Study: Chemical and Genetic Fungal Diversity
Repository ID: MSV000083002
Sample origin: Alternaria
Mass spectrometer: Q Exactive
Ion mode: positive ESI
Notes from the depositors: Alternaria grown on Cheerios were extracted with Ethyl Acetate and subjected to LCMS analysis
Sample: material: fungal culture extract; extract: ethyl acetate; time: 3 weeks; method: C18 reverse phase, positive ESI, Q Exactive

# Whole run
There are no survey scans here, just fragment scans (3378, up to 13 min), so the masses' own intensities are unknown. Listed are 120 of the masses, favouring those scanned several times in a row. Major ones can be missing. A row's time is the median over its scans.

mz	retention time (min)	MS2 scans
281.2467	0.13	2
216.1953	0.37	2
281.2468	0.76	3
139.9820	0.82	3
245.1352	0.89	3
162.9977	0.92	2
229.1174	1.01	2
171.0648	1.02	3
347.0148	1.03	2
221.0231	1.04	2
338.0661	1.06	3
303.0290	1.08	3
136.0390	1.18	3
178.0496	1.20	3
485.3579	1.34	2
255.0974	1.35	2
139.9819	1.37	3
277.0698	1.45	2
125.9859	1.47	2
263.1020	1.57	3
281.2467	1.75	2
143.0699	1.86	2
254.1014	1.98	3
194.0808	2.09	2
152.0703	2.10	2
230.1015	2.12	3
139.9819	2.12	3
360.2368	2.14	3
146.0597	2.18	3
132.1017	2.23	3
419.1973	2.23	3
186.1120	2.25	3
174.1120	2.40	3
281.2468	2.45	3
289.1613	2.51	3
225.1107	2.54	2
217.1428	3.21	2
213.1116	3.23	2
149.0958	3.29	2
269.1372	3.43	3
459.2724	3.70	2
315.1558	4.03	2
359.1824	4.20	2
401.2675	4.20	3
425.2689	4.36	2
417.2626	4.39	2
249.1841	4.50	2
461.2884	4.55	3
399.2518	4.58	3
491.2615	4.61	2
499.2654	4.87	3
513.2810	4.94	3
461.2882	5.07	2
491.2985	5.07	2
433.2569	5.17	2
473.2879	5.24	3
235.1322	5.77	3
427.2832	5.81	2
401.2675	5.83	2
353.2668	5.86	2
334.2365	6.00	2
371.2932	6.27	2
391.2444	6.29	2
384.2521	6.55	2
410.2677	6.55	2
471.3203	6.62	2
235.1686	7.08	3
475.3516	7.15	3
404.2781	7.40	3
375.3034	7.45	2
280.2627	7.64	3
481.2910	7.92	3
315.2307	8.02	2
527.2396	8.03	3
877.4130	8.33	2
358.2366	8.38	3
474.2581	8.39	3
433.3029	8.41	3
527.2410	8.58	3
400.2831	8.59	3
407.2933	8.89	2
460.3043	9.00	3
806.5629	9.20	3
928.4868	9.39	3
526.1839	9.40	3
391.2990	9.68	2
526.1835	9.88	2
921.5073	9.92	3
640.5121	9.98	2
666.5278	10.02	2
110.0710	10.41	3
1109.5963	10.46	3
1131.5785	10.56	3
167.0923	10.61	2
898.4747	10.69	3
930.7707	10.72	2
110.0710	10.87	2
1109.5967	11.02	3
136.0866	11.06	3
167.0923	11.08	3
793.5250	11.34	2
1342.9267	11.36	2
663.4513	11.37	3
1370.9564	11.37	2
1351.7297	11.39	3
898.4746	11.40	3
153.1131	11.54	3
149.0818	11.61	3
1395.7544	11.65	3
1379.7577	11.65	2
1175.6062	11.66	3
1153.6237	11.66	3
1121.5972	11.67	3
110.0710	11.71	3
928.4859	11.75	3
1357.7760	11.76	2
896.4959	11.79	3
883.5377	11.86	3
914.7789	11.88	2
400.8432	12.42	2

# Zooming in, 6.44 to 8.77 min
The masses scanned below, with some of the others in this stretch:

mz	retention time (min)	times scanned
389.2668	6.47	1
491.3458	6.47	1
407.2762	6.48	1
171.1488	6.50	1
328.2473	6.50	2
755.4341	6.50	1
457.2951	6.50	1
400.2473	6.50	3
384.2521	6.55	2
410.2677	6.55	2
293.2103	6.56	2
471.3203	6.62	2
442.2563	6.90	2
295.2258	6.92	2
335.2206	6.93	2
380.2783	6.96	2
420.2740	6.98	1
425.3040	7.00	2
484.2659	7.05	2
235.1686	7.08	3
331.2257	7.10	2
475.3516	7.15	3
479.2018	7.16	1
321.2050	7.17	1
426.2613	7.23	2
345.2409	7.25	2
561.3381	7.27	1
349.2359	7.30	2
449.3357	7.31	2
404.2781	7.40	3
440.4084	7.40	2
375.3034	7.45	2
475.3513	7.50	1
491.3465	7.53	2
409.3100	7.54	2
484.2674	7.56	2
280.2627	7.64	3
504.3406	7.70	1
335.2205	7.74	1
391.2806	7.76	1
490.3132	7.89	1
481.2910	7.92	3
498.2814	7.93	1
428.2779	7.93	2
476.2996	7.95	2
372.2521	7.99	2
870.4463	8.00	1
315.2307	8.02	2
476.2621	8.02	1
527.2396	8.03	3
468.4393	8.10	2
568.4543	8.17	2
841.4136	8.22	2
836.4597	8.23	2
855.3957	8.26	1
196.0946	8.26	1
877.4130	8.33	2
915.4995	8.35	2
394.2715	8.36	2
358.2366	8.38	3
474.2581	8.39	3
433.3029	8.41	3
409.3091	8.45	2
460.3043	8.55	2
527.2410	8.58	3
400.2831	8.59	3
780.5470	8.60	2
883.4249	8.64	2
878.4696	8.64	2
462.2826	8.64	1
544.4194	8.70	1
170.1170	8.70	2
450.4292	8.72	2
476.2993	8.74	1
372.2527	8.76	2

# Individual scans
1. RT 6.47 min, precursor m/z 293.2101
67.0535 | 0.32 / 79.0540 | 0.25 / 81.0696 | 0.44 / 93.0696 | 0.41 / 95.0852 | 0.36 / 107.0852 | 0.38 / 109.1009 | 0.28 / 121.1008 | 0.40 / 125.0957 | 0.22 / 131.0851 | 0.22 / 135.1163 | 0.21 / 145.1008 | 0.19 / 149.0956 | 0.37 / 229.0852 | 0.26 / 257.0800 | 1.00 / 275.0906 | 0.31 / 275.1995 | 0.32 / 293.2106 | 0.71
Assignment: Composition C18H29O3+; not identified further. (p = 1.00).
Assigned peaks:
- 293.2106: C18H29O3+ precursor
- 275.1995: C18H27O2+ loss of H2O
- 149.0956: C10H13O+
- 145.1008: C11H13+
- 135.1163: C10H15+
- 131.0851: C10H11+
- 125.0957: C8H13O+
- 109.1009: C8H13+
- 107.0852: C8H11+
- 95.0852: C7H11+
- 93.0696: C7H9+
- 81.0696: C6H9+
- 79.0540: C6H7+
- 67.0535: C5H7+

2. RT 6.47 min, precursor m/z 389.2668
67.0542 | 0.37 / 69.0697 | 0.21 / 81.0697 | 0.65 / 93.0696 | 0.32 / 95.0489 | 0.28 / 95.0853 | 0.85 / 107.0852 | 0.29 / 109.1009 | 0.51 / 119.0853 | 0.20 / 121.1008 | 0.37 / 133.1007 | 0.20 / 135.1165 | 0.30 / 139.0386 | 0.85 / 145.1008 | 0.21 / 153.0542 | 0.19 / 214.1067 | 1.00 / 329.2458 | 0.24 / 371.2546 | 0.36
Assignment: Mass differences fit C2H4O2 to 329.2458. Small ions: 153.0542 C8H9O3+, 145.1008 C11H13+, 139.0386 C7H7O3+, 135.1165 C10H15+, 133.1007 C10H13+, 119.0853 C9H11+, 109.1009 C8H13+, 107.0852 C8H11+, 95.0853 C7H11+, 95.0489 C6H7O+, 93.0696 C7H9+, 81.0697 C6H9+, 69.0697 C5H9+, 67.0542 C5H7+. Formula: undetermined. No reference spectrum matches.

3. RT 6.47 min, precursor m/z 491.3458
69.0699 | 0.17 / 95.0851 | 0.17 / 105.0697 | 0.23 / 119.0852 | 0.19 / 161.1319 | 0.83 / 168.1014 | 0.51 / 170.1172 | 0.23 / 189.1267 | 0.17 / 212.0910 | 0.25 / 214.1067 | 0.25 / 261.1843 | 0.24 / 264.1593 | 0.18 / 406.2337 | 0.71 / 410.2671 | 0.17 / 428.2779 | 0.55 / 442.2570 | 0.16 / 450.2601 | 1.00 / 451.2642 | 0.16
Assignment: Best ion formula, uncertain: C28H47N2O5+. This scan alone may not settle the call. (p = 0.74).
Assigned peaks:
- 428.2779: C26H38NO4+
- 410.2671: C26H36NO3+
- 264.1593: C15H22NO3+
- 261.1843: C17H25O2+
- 214.1067: C10H16NO4+
- 212.0910: C10H14NO4+
- 189.1267: C13H17O+
- 170.1172: C9H16NO2+
- 168.1014: C9H14NO2+
- 161.1319: C12H17+
- 119.0852: C9H11+
- 105.0697: C8H9+
- 95.0851: C7H11+
- 69.0699: C5H9+

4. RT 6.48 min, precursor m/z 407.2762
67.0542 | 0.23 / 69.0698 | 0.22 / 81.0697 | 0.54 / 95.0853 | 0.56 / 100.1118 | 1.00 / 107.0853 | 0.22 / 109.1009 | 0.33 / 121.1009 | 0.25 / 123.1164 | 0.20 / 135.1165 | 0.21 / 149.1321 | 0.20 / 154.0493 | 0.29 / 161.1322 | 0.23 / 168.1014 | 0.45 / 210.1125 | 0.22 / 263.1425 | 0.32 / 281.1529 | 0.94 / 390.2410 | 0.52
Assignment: Small ions: 161.1322 C12H17+, 154.0493 C7H8NO3+, 149.1321 C11H17+, 135.1165 C10H15+, 123.1164 C9H15+, 109.1009 C8H13+, 107.0853 C8H11+, 100.1118 C6H14N+, 95.0853 C7H11+, 81.0697 C6H9+, 69.0698 C5H9+, 67.0542 C5H7+. Formula: undetermined. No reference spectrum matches.

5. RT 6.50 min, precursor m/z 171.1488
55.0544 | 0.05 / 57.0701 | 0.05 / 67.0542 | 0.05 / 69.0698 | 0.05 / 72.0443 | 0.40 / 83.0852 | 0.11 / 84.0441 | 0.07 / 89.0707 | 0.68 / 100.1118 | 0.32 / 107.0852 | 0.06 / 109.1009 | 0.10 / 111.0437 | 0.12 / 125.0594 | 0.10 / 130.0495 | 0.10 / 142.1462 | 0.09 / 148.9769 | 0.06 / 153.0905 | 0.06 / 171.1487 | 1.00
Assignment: Likely formula C9H18N2O ([M+H]+, ion C9H19N2O+). (p = 0.88).
Assigned peaks:
- 171.1487: C9H19N2O+ precursor
- 109.1009: C8H13+ loss of CH6N2O
- 107.0852: C8H11+
- 100.1118: C6H14N+ loss of C3H5NO
- 89.0707: C3H9N2O+ loss of C6H10
- 84.0441: C4H6NO+ loss of C5H13N
- 83.0852: C6H11+ loss of C3H8N2O
- 72.0443: C3H6NO+ loss of C6H13N
- 69.0698: C5H9+
- 67.0542: C5H7+
- 57.0701: C4H9+
- 55.0544: C4H7+

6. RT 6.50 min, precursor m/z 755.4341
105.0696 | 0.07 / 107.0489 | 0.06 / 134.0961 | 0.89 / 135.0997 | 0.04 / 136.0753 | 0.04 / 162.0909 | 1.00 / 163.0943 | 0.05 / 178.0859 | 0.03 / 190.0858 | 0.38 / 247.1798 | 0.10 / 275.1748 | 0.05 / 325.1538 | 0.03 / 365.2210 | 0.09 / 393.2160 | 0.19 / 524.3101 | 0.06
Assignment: Small ions: 134.0961 C9H12N+, 107.0489 C7H7O+, 105.0696 C8H9+. Formula: undetermined. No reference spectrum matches.

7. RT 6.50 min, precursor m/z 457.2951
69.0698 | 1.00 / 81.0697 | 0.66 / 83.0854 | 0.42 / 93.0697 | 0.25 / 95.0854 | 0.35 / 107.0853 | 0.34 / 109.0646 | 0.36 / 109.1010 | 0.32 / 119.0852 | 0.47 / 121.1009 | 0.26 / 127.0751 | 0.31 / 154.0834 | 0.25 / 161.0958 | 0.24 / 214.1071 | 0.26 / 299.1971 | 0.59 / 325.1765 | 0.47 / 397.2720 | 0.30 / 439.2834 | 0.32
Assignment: Best ion formula, uncertain: C28H41O5+. This scan alone may not settle the call. (p = 0.87).
Assigned peaks:
- 439.2834: C28H39O4+ loss of H2O
- 397.2720: C26H37O3+ loss of C2H4O2
- 161.0958: C11H13O+
- 127.0751: C7H11O2+
- 119.0852: C9H11+
- 109.1010: C8H13+
- 109.0646: C7H9O+
- 107.0853: C8H11+
- 95.0854: C7H11+
- 93.0697: C7H9+
- 83.0854: C6H11+
- 81.0697: C6H9+
- 69.0698: C5H9+

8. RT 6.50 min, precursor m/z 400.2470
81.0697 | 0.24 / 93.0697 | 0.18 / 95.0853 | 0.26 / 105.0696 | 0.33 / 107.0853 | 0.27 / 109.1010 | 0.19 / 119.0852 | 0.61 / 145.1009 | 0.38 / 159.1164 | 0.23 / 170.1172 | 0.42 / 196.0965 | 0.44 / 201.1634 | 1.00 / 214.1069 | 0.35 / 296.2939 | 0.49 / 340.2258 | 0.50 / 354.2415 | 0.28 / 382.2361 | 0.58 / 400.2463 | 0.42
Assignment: Likely formula C24H33NO4 ([M+H]+, ion C24H34NO4+). (p = 0.87).
Possible structures for C24H33NO4 [M+H]+ (probability):
- CC=CC=CC1C=CC2CC(C)CCC2C1(C)C(=O)C1C(=O)NC(C(C)O)C1=O, p=0.26
- CC=CC=CC1C=CC2CC(C)CCC2C1(C)C(O)=C1C(=O)C(CO)N(C)C1=O, p=0.13
- not listed, p=0.61
Assigned peaks:
- 400.2463: C24H34NO4+ precursor
- 382.2361: C24H32NO3+ loss of H2O
- 354.2415: C23H32NO2+ loss of CH2O2
- 340.2258: C22H30NO2+ loss of C2H4O2
- 214.1069: C10H16NO4+
- 201.1634: C15H21+
- 196.0965: C10H14NO3+
- 170.1172: C9H16NO2+
- 159.1164: C12H15+
- 145.1009: C11H13+
- 119.0852: C9H11+
- 109.1010: C8H13+
- 107.0853: C8H11+
- 105.0696: C8H9+
- 95.0853: C7H11+
- 93.0697: C7H9+
- 81.0697: C6H9+

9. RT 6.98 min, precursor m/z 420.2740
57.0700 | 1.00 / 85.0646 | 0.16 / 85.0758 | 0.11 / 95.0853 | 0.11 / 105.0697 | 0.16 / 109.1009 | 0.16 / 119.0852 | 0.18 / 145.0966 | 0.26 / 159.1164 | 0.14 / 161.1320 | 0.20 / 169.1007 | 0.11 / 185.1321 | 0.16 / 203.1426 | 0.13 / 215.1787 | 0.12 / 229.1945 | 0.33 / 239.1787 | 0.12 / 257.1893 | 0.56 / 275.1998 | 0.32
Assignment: Best ion formula, uncertain: C24H38NO5+. (p = 0.78).
Assigned peaks:
- 275.1998: C18H27O2+
- 257.1893: C18H25O+
- 239.1787: C18H23+
- 229.1945: C17H25+
- 215.1787: C16H23+
- 203.1426: C14H19O+
- 185.1321: C14H17+
- 169.1007: C13H13+
- 161.1320: C12H17+
- 159.1164: C12H15+
- 119.0852: C9H11+
- 109.1009: C8H13+
- 105.0697: C8H9+
- 95.0853: C7H11+
- 85.0646: C5H9O+
- 57.0700: C4H9+

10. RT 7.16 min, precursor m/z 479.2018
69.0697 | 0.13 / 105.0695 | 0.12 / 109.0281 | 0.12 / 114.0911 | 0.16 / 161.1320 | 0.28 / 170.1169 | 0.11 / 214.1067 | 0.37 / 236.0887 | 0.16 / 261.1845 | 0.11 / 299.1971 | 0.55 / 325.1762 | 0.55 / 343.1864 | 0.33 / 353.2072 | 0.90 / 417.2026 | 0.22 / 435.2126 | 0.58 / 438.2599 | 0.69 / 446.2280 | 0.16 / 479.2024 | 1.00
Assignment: Likely formula C26H32O7 ([M+Na]+, ion C26H32NaO7+). (p = 0.95).
Assigned peaks:
- 479.2024: C26H32NaO7+ precursor
- 435.2126: C25H32NaO5+ loss of CO2
- 417.2026: C25H30NaO4+ loss of CH2O3
- 343.1864: C19H28NaO4+
- 325.1762: C19H26NaO3+
- 299.1971: C18H28NaO2+
- 261.1845: C17H25O2+
- 161.1320: C12H17+
- 109.0281: C6H5O2+
- 105.0695: C8H9+
- 69.0697: C5H9+

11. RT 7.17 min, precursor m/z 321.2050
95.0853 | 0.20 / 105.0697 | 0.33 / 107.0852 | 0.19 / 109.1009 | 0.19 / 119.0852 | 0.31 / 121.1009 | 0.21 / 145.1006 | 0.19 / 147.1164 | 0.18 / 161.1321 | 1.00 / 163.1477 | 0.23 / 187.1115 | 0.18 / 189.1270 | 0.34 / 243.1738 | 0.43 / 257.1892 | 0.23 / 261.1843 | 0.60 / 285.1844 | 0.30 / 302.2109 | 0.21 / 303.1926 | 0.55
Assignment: Likely formula C19H28O4 ([M+H]+, ion C19H29O4+). (p = 0.89).
Assigned peaks:
- 285.1844: C19H25O2+ loss of 2 H2O
- 261.1843: C17H25O2+ loss of C2H4O2
- 257.1892: C18H25O+ loss of CH2O2 + H2O
- 243.1738: C17H23O+ loss of C2H6O3
- 189.1270: C13H17O+
- 187.1115: C13H15O+
- 163.1477: C12H19+
- 161.1321: C12H17+
- 147.1164: C11H15+
- 145.1006: C11H13+
- 119.0852: C9H11+
- 109.1009: C8H13+
- 107.0852: C8H11+
- 105.0697: C8H9+
- 95.0853: C7H11+

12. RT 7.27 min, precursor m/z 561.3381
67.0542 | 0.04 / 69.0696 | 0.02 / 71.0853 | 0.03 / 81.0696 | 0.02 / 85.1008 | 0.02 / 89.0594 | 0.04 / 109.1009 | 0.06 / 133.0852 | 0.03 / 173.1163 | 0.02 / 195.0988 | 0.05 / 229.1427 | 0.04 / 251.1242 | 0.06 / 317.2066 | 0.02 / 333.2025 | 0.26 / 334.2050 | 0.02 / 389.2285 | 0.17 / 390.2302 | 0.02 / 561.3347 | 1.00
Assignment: Small ions: 133.0852 C6H13O3+, 109.1009 C8H13+, 89.0594 C4H9O2+, 85.1008 C6H13+, 81.0696 C6H9+, 71.0853 C5H11+, 69.0696 C5H9+, 67.0542 C5H7+. Formula: undetermined. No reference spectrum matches.

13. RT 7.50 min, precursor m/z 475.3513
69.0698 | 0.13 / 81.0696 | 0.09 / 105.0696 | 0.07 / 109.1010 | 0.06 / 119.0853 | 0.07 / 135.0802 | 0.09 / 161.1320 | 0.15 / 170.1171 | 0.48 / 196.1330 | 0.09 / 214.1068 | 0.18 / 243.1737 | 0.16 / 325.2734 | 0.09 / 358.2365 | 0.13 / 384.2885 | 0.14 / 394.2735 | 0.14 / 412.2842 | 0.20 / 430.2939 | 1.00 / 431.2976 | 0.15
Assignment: Best ion formula, uncertain: C28H47N2O4+. (p = 0.63).
Assigned peaks:
- 430.2939: C26H40NO4+ loss of C2H7N
- 412.2842: C26H38NO3+
- 394.2735: C26H36NO2+
- 384.2885: C25H38NO2+ loss of C3H9NO2
- 358.2365: C22H32NO3+
- 325.2734: C20H37O3+
- 243.1737: C17H23O+
- 214.1068: C10H16NO4+
- 196.1330: C11H18NO2+
- 170.1171: C9H16NO2+
- 161.1320: C12H17+
- 135.0802: C9H11O+
- 119.0853: C9H11+
- 109.1010: C8H13+
- 105.0696: C8H9+
- 81.0696: C6H9+
- 69.0698: C5H9+

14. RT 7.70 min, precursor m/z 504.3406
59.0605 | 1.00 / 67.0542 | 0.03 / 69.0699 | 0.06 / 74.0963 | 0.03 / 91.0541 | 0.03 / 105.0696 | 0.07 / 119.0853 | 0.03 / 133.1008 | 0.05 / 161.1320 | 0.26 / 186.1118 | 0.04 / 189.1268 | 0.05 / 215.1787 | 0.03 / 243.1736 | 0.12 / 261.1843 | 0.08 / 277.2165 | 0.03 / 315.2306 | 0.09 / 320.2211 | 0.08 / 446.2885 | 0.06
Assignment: Small ions: 161.1320 C12H17+, 105.0696 C8H9+, 69.0699 C5H9+, 59.0605 C2H7N2+. Candidate ion formulas, none certain: C28H46N3O5+, score 0.12. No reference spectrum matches.

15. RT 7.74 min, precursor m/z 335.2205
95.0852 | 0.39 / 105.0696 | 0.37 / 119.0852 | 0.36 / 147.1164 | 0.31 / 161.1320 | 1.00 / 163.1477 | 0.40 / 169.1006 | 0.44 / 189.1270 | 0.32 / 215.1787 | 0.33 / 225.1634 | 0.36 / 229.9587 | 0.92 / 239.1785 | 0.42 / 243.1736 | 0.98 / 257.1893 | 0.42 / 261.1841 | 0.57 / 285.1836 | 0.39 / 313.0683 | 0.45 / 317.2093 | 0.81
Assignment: Likely formula C20H30O4 ([M+H]+, ion C20H31O4+). (p = 0.80).
Assigned peaks:
- 317.2093: C20H29O3+ loss of H2O
- 285.1836: C19H25O2+
- 261.1841: C17H25O2+ loss of C3H6O2
- 257.1893: C18H25O+ loss of C2H6O3
- 243.1736: C17H23O+ loss of C3H8O3
- 239.1785: C18H23+
- 225.1634: C17H21+
- 215.1787: C16H23+
- 189.1270: C13H17O+
- 169.1006: C13H13+
- 163.1477: C12H19+
- 161.1320: C12H17+
- 147.1164: C11H15+
- 119.0852: C9H11+
- 105.0696: C8H9+
- 95.0852: C7H11+

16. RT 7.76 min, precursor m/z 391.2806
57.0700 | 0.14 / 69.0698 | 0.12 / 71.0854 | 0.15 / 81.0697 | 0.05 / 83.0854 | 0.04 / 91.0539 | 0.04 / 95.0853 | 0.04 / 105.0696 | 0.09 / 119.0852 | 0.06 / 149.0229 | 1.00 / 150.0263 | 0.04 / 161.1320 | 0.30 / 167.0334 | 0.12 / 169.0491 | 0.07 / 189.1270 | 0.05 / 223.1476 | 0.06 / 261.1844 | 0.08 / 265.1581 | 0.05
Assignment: Best ion formula, uncertain: C22H40NaO4+.

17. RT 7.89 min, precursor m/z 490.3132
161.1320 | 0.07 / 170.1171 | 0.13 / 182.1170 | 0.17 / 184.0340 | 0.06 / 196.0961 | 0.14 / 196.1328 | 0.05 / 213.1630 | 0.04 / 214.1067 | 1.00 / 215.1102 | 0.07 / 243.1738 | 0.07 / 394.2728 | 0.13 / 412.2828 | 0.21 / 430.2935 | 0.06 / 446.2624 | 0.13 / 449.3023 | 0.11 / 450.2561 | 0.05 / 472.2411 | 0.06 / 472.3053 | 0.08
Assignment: Candidate ion formulas, none certain: C28H44NO6+, score 0.56. If C28H44NO6+: fragments: 472.3053 C28H42NO5+, 430.2935 C26H40NO4+, 412.2828 C26H38NO3+, 394.2728 C26H36NO2+, 243.1738 C17H23O+, 214.1067 C10H16NO4+, 213.1630 C16H21+, 196.1328 C11H18NO2+, 196.0961 C10H14NO3+, 182.1170 C10H16NO2+, 170.1171 C9H16NO2+, 161.1320 C12H17+. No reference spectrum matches.

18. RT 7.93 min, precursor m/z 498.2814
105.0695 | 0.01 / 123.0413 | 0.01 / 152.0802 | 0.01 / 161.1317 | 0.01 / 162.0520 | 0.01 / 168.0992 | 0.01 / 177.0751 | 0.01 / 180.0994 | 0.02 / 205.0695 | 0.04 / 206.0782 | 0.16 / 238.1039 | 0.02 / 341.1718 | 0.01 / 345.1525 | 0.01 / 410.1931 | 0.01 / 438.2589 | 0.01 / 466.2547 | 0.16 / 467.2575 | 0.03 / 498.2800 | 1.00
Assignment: Best ion formula, uncertain: C27H41NNaO6+. This scan alone may not settle the call. (p = 0.60).
Assigned peaks:
- 498.2800: C27H41NNaO6+ precursor
- 466.2547: C26H37NNaO5+ loss of CH4O
- 438.2589: C25H37NNaO4+ loss of C2H4O2
- 410.1931: C22H29NNaO5+ loss of C5H12O
- 341.1718: C19H26NaO4+
- 238.1039: C10H17NNaO4+
- 206.0782: C9H13NNaO3+
- 205.0695: C8H13O6+
- 180.0994: C8H15NNaO2+
- 177.0751: C7H13O5+
- 168.0992: C7H15NNaO2+
- 162.0520: C7H9NNaO2+
- 161.1317: C12H17+
- 123.0413: C5H8NaO2+
- 105.0695: C8H9+

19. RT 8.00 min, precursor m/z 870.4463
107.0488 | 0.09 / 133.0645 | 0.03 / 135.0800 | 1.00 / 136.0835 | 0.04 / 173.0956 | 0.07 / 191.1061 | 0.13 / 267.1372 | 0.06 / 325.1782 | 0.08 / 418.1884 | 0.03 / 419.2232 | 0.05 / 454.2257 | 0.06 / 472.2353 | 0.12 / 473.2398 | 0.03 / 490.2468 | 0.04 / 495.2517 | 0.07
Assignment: Small ions: 135.0800 C9H11O+, 107.0488 C7H7O+. Formula: undetermined. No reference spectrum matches.

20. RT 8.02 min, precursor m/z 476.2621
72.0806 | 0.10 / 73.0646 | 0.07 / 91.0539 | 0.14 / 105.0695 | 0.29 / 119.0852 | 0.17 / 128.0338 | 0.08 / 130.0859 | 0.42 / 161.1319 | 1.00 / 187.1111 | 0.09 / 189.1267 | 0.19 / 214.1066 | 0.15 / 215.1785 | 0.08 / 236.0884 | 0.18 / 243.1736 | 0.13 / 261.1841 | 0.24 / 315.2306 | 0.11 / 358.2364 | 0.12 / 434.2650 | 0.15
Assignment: Candidate ion formulas, none certain: C26H38NO7+, score 0.66. If C26H38NO7+: fragment formulas: 358.2364 C22H32NO3+, 315.2306 C21H31O2+, 261.1841 C17H25O2+, 243.1736 C17H23O+, 215.1785 C16H23+, 214.1066 C10H16NO4+, 189.1267 C13H17O+, 187.1111 C13H15O+, 161.1319 C12H17+, 119.0852 C9H11+, 105.0695 C8H9+, 91.0539 C7H7+, 73.0646 C4H9O+. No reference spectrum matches.

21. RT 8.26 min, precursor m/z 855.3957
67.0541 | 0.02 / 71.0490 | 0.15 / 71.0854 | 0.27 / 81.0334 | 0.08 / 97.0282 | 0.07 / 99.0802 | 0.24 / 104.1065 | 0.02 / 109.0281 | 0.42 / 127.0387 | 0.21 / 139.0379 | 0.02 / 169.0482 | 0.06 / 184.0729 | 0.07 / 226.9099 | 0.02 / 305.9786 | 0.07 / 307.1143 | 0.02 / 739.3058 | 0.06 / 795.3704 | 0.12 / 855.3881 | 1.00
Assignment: Small ions: 127.0387 C6H7O3+, 109.0281 C6H5O2+, 99.0802 C6H11O+, 97.0282 C5H5O2+, 81.0334 C5H5O+, 71.0854 C5H11+, 71.0490 C4H7O+. Formula: undetermined. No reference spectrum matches.

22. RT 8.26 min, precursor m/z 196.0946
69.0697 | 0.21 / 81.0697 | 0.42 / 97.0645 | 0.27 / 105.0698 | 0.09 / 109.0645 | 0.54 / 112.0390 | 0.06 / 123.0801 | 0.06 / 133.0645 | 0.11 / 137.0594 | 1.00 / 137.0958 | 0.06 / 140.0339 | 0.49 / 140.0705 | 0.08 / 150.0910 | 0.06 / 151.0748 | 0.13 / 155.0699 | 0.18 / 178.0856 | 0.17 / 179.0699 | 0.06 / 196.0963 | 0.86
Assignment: Likely formula C10H13NO3 ([M+H]+, ion C10H14NO3+). (p = 0.82).
Assigned peaks:
- 196.0963: C10H14NO3+ precursor
- 179.0699: C10H11O3+ loss of NH3
- 178.0856: C10H12NO2+ loss of H2O
- 155.0699: C8H11O3+ loss of C2H3N
- 151.0748: C9H11O2+ loss of CH3NO
- 150.0910: C9H12NO+ loss of CH2O2
- 140.0705: C7H10NO2+ loss of C3H4O
- 140.0339: C6H6NO3+ loss of C4H8
- 137.0958: C9H13O+ loss of CHNO2
- 137.0594: C8H9O2+ loss of C2H5NO
- 133.0645: C9H9O+ loss of CH5NO2
- 123.0801: C8H11O+ loss of C2H3NO2
- 112.0390: C5H6NO2+ loss of C5H8O
- 109.0645: C7H9O+ loss of C3H5NO2
- 105.0698: C8H9+ loss of C2H5NO3
- 97.0645: C6H9O+ loss of C4H5NO2
- 81.0697: C6H9+
- 69.0697: C5H9+

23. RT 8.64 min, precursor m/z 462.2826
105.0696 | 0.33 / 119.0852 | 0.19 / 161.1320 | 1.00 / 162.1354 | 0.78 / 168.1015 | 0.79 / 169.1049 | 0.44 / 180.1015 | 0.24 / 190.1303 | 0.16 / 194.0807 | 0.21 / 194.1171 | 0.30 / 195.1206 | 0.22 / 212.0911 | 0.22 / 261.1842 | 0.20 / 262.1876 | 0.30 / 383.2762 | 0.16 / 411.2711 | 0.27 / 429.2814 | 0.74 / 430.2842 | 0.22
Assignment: Small ions: 161.1320 C12H17+, 119.0852 C9H11+, 105.0696 C8H9+. Formula: undetermined. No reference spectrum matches.

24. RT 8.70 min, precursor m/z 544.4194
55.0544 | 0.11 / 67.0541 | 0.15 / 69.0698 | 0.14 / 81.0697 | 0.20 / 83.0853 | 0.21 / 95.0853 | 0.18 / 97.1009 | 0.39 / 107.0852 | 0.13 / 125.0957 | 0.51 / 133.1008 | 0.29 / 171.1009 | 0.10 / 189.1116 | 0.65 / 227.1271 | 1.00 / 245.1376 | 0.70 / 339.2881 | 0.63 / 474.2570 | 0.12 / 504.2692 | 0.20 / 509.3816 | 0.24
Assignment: Best ion formula, uncertain: C30H58NO7+.
Assigned peaks:
- 509.3816: C30H53O6+ loss of H2O + NH3
- 339.2881: C21H39O3+
- 245.1376: C12H21O5+
- 227.1271: C12H19O4+
- 189.1116: C9H17O4+
- 171.1009: C9H15O3+
- 133.1008: C10H13+
- 125.0957: C8H13O+
- 107.0852: C8H11+
- 97.1009: C7H13+
- 95.0853: C7H11+
- 83.0853: C6H11+
- 81.0697: C6H9+
- 69.0698: C5H9+
- 67.0541: C5H7+
- 55.0544: C4H7+

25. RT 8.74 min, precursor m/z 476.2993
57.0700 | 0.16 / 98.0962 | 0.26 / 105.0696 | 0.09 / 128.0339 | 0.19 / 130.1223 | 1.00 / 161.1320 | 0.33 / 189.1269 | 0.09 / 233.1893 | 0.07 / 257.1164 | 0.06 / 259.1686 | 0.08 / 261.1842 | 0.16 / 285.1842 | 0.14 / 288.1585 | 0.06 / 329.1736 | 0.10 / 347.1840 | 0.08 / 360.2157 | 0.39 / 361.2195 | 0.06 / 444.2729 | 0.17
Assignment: Composition C27H42NO6+; not identified further. (p = 0.97).
Assigned peaks:
- 444.2729: C26H38NO5+ loss of CH4O
- 360.2157: C21H30NO4+
- 347.1840: C20H27O5+
- 329.1736: C20H25O4+
- 288.1585: C17H22NO3+
- 285.1842: C19H25O2+
- 261.1842: C17H25O2+
- 259.1686: C17H23O2+
- 257.1164: C16H17O3+
- 233.1893: C16H25O+
- 189.1269: C13H17O+
- 161.1320: C12H17+
- 130.1223: C7H16NO+
- 128.0339: C5H6NO3+
- 105.0696: C8H9+
- 98.0962: C6H12N+
- 57.0700: C4H9+

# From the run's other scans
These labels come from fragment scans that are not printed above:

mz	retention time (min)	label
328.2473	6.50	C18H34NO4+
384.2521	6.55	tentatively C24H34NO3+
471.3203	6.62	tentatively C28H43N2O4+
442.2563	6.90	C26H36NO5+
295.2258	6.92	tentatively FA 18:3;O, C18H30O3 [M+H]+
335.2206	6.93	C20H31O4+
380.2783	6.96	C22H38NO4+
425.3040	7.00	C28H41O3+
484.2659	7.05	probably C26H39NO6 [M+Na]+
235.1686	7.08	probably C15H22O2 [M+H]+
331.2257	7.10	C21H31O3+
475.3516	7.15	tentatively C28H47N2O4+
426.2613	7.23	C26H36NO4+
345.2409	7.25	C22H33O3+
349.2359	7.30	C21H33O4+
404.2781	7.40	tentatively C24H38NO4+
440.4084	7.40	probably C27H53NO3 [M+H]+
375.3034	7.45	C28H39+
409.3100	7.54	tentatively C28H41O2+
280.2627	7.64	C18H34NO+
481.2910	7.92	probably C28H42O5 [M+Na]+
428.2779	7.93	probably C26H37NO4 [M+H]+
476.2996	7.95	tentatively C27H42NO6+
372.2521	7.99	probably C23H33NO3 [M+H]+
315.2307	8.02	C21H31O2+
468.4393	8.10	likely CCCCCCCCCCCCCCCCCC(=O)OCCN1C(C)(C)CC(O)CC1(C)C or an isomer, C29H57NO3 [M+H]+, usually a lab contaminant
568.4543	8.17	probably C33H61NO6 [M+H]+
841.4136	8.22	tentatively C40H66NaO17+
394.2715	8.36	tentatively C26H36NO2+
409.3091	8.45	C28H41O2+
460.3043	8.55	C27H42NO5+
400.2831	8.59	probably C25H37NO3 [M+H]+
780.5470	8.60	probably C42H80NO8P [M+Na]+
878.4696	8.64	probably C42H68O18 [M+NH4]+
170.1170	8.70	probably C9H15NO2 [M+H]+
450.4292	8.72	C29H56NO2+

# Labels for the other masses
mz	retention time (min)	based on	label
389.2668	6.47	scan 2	unassigned
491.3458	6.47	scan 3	tentatively C28H47N2O5+
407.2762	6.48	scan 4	unassigned
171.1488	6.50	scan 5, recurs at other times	probably C9H18N2O [M+H]+ (perhaps background, or a peak's tail)
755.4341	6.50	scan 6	unassigned
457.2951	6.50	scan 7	tentatively C28H41O5+
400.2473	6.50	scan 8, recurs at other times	probably C24H33NO4 [M+H]+ (perhaps background, or a peak's tail)
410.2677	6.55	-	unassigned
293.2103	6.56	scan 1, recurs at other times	C18H29O3+ (perhaps background, or a peak's tail)
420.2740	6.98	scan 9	tentatively C24H38NO5+
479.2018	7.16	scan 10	probably C26H32O7 [M+Na]+
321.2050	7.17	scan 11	probably C19H28O4 [M+H]+
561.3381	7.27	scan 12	unassigned
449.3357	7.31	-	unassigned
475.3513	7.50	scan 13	tentatively C28H47N2O4+
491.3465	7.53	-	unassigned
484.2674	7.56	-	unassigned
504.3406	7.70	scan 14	unassigned
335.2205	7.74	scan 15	probably C20H30O4 [M+H]+
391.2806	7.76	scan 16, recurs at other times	tentatively C22H40NaO4+ (perhaps background, or a peak's tail)
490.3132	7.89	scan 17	unassigned
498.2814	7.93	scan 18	tentatively C27H41NNaO6+
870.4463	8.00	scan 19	unassigned
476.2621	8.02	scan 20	unassigned
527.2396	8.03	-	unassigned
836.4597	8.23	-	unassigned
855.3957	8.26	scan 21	unassigned
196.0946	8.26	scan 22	probably C10H13NO3 [M+H]+
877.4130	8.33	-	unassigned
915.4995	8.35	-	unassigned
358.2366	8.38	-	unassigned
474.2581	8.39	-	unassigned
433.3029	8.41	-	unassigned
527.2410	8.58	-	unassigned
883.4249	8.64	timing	probably [M+Na]+ of the molecule that gives 878.4696 (C42H68O18)
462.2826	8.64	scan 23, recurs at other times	unassigned (perhaps background, or a peak's tail)
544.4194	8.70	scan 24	tentatively C30H58NO7+
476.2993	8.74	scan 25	C27H42NO6+
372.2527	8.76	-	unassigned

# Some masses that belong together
- At 8.64 min, 2 masses probably come from one molecule, C42H68O18: 878.4696 [M+NH4]+ and 883.4249 [M+Na]+.